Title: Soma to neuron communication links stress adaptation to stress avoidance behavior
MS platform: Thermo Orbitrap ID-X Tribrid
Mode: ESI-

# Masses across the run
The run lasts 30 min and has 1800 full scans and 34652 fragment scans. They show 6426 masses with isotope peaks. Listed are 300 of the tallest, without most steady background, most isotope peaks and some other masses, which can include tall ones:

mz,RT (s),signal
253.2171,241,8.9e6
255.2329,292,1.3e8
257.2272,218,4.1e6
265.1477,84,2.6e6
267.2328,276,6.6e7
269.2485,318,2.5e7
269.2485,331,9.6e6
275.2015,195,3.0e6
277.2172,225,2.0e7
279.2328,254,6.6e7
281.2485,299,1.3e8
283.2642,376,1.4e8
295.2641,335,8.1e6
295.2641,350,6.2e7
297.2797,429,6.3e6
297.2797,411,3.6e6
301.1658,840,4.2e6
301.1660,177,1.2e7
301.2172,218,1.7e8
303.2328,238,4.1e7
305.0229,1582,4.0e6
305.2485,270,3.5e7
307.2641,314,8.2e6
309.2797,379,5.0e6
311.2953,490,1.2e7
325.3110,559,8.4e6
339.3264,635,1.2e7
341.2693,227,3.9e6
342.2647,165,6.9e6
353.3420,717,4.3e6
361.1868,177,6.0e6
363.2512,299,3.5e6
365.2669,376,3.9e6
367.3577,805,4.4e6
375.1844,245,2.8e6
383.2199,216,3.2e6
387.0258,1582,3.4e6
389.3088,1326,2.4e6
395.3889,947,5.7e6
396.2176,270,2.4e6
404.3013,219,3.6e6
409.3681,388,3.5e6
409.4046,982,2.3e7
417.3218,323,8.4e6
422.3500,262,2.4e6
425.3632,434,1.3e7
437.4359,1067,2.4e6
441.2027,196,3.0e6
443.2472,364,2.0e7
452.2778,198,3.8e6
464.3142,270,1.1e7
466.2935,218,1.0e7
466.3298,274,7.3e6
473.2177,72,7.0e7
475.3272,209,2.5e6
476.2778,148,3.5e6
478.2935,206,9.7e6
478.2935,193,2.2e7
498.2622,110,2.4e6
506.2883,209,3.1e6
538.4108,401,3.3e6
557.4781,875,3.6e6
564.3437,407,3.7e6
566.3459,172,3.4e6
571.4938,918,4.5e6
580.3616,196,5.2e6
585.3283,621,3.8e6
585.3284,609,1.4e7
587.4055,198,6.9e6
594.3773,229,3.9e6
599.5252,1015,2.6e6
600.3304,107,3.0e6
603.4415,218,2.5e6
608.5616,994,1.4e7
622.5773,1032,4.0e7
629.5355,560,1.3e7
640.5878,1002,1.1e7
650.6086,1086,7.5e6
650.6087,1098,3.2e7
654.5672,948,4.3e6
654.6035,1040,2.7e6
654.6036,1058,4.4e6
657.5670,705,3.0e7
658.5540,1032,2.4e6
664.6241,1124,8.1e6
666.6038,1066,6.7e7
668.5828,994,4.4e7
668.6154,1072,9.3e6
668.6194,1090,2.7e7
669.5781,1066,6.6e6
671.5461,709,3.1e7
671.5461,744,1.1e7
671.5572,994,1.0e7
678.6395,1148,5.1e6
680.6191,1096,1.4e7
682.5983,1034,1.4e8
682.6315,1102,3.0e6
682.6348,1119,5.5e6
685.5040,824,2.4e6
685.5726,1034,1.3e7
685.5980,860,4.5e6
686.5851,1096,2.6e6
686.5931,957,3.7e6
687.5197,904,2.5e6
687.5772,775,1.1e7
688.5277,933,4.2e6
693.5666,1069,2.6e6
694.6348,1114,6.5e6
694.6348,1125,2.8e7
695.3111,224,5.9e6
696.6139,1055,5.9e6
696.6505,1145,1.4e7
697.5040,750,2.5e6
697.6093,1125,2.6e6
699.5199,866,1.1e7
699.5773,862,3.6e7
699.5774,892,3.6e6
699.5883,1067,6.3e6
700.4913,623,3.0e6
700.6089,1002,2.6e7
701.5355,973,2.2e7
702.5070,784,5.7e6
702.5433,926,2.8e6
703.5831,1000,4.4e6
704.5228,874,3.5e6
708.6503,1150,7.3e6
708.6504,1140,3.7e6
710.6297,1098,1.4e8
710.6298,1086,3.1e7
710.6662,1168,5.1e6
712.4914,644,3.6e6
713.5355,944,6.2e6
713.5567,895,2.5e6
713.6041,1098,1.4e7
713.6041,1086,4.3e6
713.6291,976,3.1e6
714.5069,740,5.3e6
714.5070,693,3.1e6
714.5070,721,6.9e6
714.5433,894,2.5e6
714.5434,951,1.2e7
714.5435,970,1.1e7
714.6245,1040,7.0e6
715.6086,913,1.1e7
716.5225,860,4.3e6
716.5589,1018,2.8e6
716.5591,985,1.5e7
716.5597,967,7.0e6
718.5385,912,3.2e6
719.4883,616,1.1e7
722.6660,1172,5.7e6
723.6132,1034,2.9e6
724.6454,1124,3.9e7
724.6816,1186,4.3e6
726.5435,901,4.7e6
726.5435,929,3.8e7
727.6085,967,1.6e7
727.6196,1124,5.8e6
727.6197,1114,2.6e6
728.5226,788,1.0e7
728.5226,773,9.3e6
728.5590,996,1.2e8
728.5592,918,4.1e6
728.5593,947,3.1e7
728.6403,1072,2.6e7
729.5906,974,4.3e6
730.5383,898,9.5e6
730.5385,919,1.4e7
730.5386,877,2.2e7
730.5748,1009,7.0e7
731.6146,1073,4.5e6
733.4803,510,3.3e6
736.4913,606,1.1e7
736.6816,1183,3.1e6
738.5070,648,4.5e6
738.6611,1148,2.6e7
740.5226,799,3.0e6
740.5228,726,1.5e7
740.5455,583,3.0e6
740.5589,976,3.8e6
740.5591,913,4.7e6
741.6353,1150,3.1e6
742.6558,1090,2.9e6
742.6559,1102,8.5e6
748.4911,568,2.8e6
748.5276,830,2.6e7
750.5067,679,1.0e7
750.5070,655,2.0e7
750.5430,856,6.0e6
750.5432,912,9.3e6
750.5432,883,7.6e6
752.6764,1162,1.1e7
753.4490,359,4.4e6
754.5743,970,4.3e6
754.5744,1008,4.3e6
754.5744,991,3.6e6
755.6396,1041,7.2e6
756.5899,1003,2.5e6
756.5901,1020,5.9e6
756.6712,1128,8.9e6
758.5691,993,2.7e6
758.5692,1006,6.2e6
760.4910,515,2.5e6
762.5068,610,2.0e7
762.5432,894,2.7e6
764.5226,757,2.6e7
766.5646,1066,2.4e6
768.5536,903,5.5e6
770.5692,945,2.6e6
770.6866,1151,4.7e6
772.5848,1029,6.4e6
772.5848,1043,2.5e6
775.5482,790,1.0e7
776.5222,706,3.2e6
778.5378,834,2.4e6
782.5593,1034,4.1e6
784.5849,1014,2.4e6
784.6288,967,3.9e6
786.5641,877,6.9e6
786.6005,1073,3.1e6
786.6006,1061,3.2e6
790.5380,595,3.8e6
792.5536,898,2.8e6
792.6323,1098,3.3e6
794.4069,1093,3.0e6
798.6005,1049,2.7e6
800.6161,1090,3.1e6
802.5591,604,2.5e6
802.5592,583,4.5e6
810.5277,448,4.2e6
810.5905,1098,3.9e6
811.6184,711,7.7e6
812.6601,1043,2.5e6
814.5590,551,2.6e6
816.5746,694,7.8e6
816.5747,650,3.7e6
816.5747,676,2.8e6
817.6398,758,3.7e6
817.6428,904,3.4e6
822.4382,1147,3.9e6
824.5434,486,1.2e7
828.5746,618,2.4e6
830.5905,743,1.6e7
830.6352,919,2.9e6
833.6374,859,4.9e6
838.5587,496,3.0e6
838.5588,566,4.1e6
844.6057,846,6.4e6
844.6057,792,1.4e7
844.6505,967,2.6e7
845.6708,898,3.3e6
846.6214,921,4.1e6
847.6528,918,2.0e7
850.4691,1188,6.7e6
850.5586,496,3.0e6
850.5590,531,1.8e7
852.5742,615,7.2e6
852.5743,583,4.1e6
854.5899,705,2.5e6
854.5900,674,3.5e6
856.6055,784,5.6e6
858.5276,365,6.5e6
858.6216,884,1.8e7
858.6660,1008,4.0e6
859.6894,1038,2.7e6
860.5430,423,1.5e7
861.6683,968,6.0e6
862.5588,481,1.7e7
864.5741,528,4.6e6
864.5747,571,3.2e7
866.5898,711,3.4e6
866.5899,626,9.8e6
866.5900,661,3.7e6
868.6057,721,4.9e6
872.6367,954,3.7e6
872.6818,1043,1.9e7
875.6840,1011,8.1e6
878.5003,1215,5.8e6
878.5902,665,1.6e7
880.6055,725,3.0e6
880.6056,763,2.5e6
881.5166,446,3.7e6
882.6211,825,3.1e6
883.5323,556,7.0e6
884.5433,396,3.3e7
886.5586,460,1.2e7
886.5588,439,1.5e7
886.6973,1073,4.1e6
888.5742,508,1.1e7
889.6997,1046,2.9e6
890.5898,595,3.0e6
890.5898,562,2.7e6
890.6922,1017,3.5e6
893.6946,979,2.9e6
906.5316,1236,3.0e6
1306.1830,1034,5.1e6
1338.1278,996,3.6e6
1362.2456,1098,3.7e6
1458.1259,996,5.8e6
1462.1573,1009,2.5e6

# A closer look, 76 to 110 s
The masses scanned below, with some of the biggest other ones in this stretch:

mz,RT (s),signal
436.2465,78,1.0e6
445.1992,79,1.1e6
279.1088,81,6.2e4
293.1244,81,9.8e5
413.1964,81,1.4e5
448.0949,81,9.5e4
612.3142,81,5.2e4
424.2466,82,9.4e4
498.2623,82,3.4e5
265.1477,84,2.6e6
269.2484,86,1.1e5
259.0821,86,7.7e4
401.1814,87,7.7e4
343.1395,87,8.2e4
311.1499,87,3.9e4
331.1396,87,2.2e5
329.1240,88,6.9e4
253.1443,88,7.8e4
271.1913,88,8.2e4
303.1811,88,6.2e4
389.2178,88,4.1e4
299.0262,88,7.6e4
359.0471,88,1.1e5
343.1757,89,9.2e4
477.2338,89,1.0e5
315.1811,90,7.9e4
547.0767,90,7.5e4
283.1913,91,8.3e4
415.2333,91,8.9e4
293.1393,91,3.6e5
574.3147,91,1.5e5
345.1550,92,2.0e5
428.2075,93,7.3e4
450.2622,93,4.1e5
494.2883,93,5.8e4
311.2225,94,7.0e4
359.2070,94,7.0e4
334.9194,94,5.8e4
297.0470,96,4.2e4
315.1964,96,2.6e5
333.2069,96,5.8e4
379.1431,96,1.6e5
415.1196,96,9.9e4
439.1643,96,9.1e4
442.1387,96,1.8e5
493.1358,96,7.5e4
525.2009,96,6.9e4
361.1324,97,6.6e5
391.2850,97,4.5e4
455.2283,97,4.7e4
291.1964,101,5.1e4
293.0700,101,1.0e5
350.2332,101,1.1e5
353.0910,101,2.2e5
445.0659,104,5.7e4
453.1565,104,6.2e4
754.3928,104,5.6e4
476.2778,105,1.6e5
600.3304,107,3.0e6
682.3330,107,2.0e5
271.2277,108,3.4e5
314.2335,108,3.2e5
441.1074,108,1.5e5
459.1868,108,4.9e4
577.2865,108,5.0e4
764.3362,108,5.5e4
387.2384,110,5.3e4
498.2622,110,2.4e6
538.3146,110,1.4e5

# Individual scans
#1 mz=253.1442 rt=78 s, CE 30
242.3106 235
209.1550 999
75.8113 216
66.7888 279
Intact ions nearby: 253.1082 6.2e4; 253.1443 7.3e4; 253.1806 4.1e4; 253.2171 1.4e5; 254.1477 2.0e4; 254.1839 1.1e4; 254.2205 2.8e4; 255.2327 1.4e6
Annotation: Ion formula C14H21O4-; adduct and structure open. This scan alone may not settle the call. (p = 0.98) The spectrum may be mixed.
Annotated peaks:
- m/z 209.1550 C13H21O2-

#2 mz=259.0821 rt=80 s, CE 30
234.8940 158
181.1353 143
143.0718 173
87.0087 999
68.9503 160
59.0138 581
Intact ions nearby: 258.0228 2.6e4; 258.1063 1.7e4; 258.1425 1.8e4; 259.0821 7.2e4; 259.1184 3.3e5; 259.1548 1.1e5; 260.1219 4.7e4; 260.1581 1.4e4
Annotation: Ion formula C11H15O7-; adduct and structure open. (p = 0.99).
Annotated peaks:
- m/z 59.0138 C2H3O2-
- m/z 87.0087 C3H3O3-
- m/z 143.0718 C7H11O3-

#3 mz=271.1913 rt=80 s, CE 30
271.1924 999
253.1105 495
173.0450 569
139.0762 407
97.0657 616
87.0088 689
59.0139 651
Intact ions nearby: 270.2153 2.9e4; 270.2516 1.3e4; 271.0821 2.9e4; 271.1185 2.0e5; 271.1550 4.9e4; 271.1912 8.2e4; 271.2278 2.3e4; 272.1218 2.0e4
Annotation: Ion formula probably C15H27O4-. (p = 0.59) The spectrum may be mixed.
Annotated peaks:
- m/z 59.0139 C2H3O2-
- m/z 87.0088 C3H3O3-
- m/z 97.0657 C6H9O-
- m/z 139.0762 C8H11O2-
- m/z 271.1924 C15H27O4- (precursor)

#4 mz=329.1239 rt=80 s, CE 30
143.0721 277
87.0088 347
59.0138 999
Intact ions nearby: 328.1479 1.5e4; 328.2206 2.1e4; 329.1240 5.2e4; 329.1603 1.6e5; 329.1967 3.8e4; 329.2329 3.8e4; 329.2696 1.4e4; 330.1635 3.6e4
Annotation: Ion formula C15H21O8-; adduct and structure open. This scan alone may not settle the call. (p = 0.92) The spectrum may be mixed.
Annotated peaks:
- m/z 59.0138 C2H3O2-
- m/z 87.0088 C3H3O3-
- m/z 143.0721 C7H11O3-

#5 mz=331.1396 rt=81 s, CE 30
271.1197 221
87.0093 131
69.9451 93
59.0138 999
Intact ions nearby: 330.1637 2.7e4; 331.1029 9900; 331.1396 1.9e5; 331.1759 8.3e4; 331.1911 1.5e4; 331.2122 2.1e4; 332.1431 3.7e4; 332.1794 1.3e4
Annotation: Ion formula C15H23O8-; adduct and structure open. (p = 0.99).
Annotated peaks:
- m/z 59.0138 C2H3O2-
- m/z 87.0093 C3H3O3-

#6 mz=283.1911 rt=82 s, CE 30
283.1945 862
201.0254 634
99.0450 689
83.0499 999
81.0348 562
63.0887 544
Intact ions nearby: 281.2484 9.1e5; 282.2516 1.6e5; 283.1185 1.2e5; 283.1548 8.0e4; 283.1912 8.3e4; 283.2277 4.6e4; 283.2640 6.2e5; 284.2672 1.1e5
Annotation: Ion formula C16H27O4-; adduct and structure open. (p = 0.92).
Annotated peaks:
- m/z 81.0348 C5H5O-
- m/z 83.0499 C5H7O-
- m/z 99.0450 C5H7O2-
- m/z 283.1945 C16H27O4- (precursor)

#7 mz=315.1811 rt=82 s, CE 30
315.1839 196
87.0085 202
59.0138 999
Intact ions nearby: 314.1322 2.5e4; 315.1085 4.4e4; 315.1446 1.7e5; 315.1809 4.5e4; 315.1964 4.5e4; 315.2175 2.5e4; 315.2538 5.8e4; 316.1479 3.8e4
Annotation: Ion formula C16H27O6-; adduct and structure open. (p = 0.99).
Annotated peaks:
- m/z 59.0138 C2H3O2-
- m/z 87.0085 C3H3O3-
- m/z 315.1839 C16H27O6- (precursor)

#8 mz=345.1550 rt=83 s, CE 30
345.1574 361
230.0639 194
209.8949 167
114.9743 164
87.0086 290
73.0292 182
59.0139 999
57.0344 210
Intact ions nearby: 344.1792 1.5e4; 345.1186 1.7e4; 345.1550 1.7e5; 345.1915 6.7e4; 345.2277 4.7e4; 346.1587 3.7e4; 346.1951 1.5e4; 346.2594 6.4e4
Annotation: Ion formula C16H25O8-; adduct and structure open. (p = 0.97).
Annotated peaks:
- m/z 57.0344 C3H5O-
- m/z 59.0139 C2H3O2-
- m/z 73.0292 C3H5O2-
- m/z 87.0086 C3H3O3-
- m/z 345.1574 C16H25O8- (precursor)

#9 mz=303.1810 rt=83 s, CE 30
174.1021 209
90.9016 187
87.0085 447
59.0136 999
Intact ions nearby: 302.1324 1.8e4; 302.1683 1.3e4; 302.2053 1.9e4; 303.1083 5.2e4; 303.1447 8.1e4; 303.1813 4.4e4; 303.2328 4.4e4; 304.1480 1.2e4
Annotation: Ion formula C15H27O6-; adduct and structure open. (p = 0.94).
Annotated peaks:
- m/z 59.0136 C2H3O2-
- m/z 87.0085 C3H3O3-

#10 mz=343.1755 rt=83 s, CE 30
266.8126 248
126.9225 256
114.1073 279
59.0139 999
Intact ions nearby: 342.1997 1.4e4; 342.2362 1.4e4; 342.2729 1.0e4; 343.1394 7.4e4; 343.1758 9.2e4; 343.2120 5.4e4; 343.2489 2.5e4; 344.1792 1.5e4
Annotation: Ion formula C17H27O7-; adduct and structure open. (p = 0.92).
Annotated peaks:
- m/z 59.0139 C2H3O2-

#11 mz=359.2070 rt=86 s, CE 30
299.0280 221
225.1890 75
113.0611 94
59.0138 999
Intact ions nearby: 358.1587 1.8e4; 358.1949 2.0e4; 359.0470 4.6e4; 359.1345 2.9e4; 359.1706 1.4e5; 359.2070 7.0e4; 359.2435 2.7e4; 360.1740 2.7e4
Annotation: Ion formula C18H31O7-; adduct and structure open. (p = 0.94).
Annotated peaks:
- m/z 59.0138 C2H3O2-
- m/z 113.0611 C6H9O2-

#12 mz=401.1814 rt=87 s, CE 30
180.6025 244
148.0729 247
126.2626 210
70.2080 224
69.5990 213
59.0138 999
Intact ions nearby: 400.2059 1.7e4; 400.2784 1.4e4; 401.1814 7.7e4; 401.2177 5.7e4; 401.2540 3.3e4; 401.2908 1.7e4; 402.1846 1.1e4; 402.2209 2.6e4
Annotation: Ion formula C19H29O9-; adduct and structure open. This scan alone may not settle the call. The spectrum may be mixed.

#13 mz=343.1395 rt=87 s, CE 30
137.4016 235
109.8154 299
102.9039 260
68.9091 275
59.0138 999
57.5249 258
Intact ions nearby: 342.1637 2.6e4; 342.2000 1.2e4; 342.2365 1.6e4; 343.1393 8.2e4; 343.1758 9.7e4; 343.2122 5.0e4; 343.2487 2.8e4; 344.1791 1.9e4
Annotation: Ion formula probably C16H23O8-. Much of the strong signal is not assigned to this ion. The spectrum may be mixed.

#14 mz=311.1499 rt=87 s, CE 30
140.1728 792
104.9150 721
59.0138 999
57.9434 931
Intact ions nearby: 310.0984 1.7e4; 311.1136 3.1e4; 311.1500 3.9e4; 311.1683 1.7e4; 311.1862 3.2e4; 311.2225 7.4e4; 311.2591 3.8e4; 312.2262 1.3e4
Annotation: Ion formula probably C16H23O6-. This ion alone may not settle the call. The spectrum may be mixed.

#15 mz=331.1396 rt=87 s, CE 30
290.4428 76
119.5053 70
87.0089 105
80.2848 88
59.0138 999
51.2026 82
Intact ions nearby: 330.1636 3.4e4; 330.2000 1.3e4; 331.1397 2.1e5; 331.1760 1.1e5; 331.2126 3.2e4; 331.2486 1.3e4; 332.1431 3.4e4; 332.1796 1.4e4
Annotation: Ion formula C15H23O8-; adduct and structure open. (p = 0.97).
Annotated peaks:
- m/z 59.0138 C2H3O2-
- m/z 87.0089 C3H3O3-

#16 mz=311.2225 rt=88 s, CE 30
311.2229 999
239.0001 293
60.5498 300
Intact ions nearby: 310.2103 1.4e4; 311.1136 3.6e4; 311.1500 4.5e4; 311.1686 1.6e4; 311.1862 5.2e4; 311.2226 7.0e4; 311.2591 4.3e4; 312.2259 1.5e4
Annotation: Ion formula probably C18H31O4-. This scan alone may not settle the call. The spectrum may be mixed.

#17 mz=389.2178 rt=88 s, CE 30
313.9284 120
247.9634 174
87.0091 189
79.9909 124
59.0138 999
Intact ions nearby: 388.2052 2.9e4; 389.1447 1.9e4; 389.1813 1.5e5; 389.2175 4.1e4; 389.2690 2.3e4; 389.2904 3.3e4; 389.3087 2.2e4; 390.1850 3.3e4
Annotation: Ion formula probably C19H33O8-. (p = 0.54) The spectrum may be mixed.
Annotated peaks:
- m/z 59.0138 C2H3O2-
- m/z 79.9909 C4O2-•
- m/z 87.0091 C3H3O3-

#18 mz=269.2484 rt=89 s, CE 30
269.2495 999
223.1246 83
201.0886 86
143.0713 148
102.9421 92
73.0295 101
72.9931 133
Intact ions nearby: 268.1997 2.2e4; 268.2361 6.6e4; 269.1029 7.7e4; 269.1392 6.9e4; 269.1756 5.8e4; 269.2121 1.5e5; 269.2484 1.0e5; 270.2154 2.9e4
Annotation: Ion formula probably C17H33O2-. This scan alone may not settle the call. The spectrum may be mixed.

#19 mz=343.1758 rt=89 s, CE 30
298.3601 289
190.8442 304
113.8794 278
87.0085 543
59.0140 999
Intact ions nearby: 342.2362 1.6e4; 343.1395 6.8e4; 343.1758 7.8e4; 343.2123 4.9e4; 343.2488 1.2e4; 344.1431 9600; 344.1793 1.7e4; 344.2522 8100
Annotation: Ion formula probably C17H27O7-. (p = 0.88) The spectrum may be mixed.
Annotated peaks:
- m/z 59.0140 C2H3O2-
- m/z 87.0085 C3H3O3-

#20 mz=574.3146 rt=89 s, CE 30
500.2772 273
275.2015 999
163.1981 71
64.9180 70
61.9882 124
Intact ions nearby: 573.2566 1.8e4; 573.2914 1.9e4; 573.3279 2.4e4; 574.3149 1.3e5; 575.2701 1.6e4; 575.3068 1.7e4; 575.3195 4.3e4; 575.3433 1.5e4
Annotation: Ion formula probably C28H49NO9P-. (p = 0.65).
Annotated peaks:
- m/z 275.2015 C18H27O2-
- m/z 500.2772 C25H43NO7P-

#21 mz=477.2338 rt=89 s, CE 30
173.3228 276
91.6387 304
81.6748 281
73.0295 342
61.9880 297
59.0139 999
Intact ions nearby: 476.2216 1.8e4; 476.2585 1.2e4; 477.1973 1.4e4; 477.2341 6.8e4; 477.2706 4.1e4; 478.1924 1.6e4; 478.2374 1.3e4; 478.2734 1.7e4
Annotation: Ion formula probably C22H37O11-. (p = 0.64).
Annotated peaks:
- m/z 59.0139 C2H3O2-
- m/z 73.0295 C3H5O2-

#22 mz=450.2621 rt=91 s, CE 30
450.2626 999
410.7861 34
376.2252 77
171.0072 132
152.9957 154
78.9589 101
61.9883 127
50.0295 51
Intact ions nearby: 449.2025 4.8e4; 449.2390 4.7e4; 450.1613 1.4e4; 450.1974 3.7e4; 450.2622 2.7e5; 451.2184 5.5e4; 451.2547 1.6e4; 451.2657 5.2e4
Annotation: Ion formula probably C21H41NO7P-. (p = 0.76). Class: Glycerophospholipids.
Annotated peaks:
- m/z 78.9589 O3P-
- m/z 152.9957 C3H6O5P-
- m/z 171.0072 C3H8O6P-
- m/z 376.2252 C18H35NO5P-
- m/z 450.2626 C21H41NO7P- (precursor)

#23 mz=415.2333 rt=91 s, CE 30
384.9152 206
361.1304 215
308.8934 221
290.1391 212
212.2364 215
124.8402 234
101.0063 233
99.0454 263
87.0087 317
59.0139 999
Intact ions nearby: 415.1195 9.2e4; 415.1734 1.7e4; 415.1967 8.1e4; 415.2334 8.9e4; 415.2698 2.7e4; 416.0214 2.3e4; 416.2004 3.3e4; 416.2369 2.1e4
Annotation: Ion formula C21H35O8-; adduct and structure open. This scan alone may not settle the call. (p = 0.97) The spectrum may be mixed.
Annotated peaks:
- m/z 59.0139 C2H3O2-
- m/z 87.0087 C3H3O3-
- m/z 99.0454 C5H7O2-

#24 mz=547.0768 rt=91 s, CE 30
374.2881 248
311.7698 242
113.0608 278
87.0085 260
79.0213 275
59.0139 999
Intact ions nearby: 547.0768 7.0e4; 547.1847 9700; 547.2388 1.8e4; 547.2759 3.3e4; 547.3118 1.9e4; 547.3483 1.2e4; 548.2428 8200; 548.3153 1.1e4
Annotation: No confident formula. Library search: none. The spectrum may be mixed.

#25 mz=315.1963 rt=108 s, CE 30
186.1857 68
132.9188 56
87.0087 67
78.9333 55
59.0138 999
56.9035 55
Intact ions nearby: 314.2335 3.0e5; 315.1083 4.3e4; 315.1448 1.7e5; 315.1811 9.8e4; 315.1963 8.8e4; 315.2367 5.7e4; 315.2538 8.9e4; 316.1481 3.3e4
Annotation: Ion C20H27O3-, likely [M-H]- of C20H28O3; structure open. This scan alone may not settle the call. (p = 0.75) The spectrum may be mixed.
Annotated peaks:
- m/z 59.0138 C2H3O2-
- m/z 87.0087 C3H3O3-

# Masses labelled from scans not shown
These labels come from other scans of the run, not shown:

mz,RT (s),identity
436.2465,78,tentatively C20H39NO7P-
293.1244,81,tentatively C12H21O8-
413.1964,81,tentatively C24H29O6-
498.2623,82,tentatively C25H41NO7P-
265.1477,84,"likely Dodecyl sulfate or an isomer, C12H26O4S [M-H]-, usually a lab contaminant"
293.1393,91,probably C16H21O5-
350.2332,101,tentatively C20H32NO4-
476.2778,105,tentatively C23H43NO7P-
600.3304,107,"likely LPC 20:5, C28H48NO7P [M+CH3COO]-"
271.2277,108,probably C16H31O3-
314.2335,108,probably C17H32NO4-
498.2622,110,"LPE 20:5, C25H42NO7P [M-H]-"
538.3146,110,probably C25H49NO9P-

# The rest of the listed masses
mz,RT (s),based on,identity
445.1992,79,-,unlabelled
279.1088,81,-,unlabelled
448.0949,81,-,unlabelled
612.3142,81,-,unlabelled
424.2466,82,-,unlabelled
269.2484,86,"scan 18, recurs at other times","tentatively C17H33O2- (the spectrum may be mixed) (perhaps background, or a peak's tail)"
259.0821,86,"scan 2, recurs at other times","C11H15O7- (perhaps background, or a peak's tail)"
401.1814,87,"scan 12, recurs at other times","probably C19H29O9- (the spectrum may be mixed) (perhaps background, or a peak's tail)"
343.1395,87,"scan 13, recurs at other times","tentatively C16H23O8- (the spectrum may be mixed) (perhaps background, or a peak's tail)"
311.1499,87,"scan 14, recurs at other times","tentatively C16H23O6- (the spectrum may be mixed) (perhaps background, or a peak's tail)"
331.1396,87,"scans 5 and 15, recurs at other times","C15H23O8- (perhaps background, or a peak's tail)"
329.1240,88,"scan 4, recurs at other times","probably C15H21O8- (the spectrum may be mixed) (perhaps background, or a peak's tail)"
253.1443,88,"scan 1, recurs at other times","probably C14H21O4- (the spectrum may be mixed) (perhaps background, or a peak's tail)"
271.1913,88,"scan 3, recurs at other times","tentatively C15H27O4- (the spectrum may be mixed) (perhaps background, or a peak's tail)"
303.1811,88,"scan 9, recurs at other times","C15H27O6- (perhaps background, or a peak's tail)"
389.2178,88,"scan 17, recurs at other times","tentatively C19H33O8- (the spectrum may be mixed) (perhaps background, or a peak's tail)"
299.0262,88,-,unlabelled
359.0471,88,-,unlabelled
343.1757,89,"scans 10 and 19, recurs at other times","C17H27O7- (perhaps background, or a peak's tail)"
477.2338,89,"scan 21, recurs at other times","tentatively C22H37O11- (perhaps background, or a peak's tail)"
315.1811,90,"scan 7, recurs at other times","C16H27O6- (perhaps background, or a peak's tail)"
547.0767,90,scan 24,unlabelled
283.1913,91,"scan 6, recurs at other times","C16H27O4- (perhaps background, or a peak's tail)"
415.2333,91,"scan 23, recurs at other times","probably C21H35O8- (the spectrum may be mixed) (perhaps background, or a peak's tail)"
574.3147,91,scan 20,tentatively C28H49NO9P-
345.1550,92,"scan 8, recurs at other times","C16H25O8- (perhaps background, or a peak's tail)"
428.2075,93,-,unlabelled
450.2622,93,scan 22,tentatively C21H41NO7P-
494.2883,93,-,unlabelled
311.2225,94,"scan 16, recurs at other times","tentatively C18H31O4- (the spectrum may be mixed) (perhaps background, or a peak's tail)"
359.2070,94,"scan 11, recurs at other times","C18H31O7- (perhaps background, or a peak's tail)"
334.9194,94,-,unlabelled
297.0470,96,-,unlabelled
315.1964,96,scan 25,probably C20H28O3 [M-H]- (the spectrum may be mixed)
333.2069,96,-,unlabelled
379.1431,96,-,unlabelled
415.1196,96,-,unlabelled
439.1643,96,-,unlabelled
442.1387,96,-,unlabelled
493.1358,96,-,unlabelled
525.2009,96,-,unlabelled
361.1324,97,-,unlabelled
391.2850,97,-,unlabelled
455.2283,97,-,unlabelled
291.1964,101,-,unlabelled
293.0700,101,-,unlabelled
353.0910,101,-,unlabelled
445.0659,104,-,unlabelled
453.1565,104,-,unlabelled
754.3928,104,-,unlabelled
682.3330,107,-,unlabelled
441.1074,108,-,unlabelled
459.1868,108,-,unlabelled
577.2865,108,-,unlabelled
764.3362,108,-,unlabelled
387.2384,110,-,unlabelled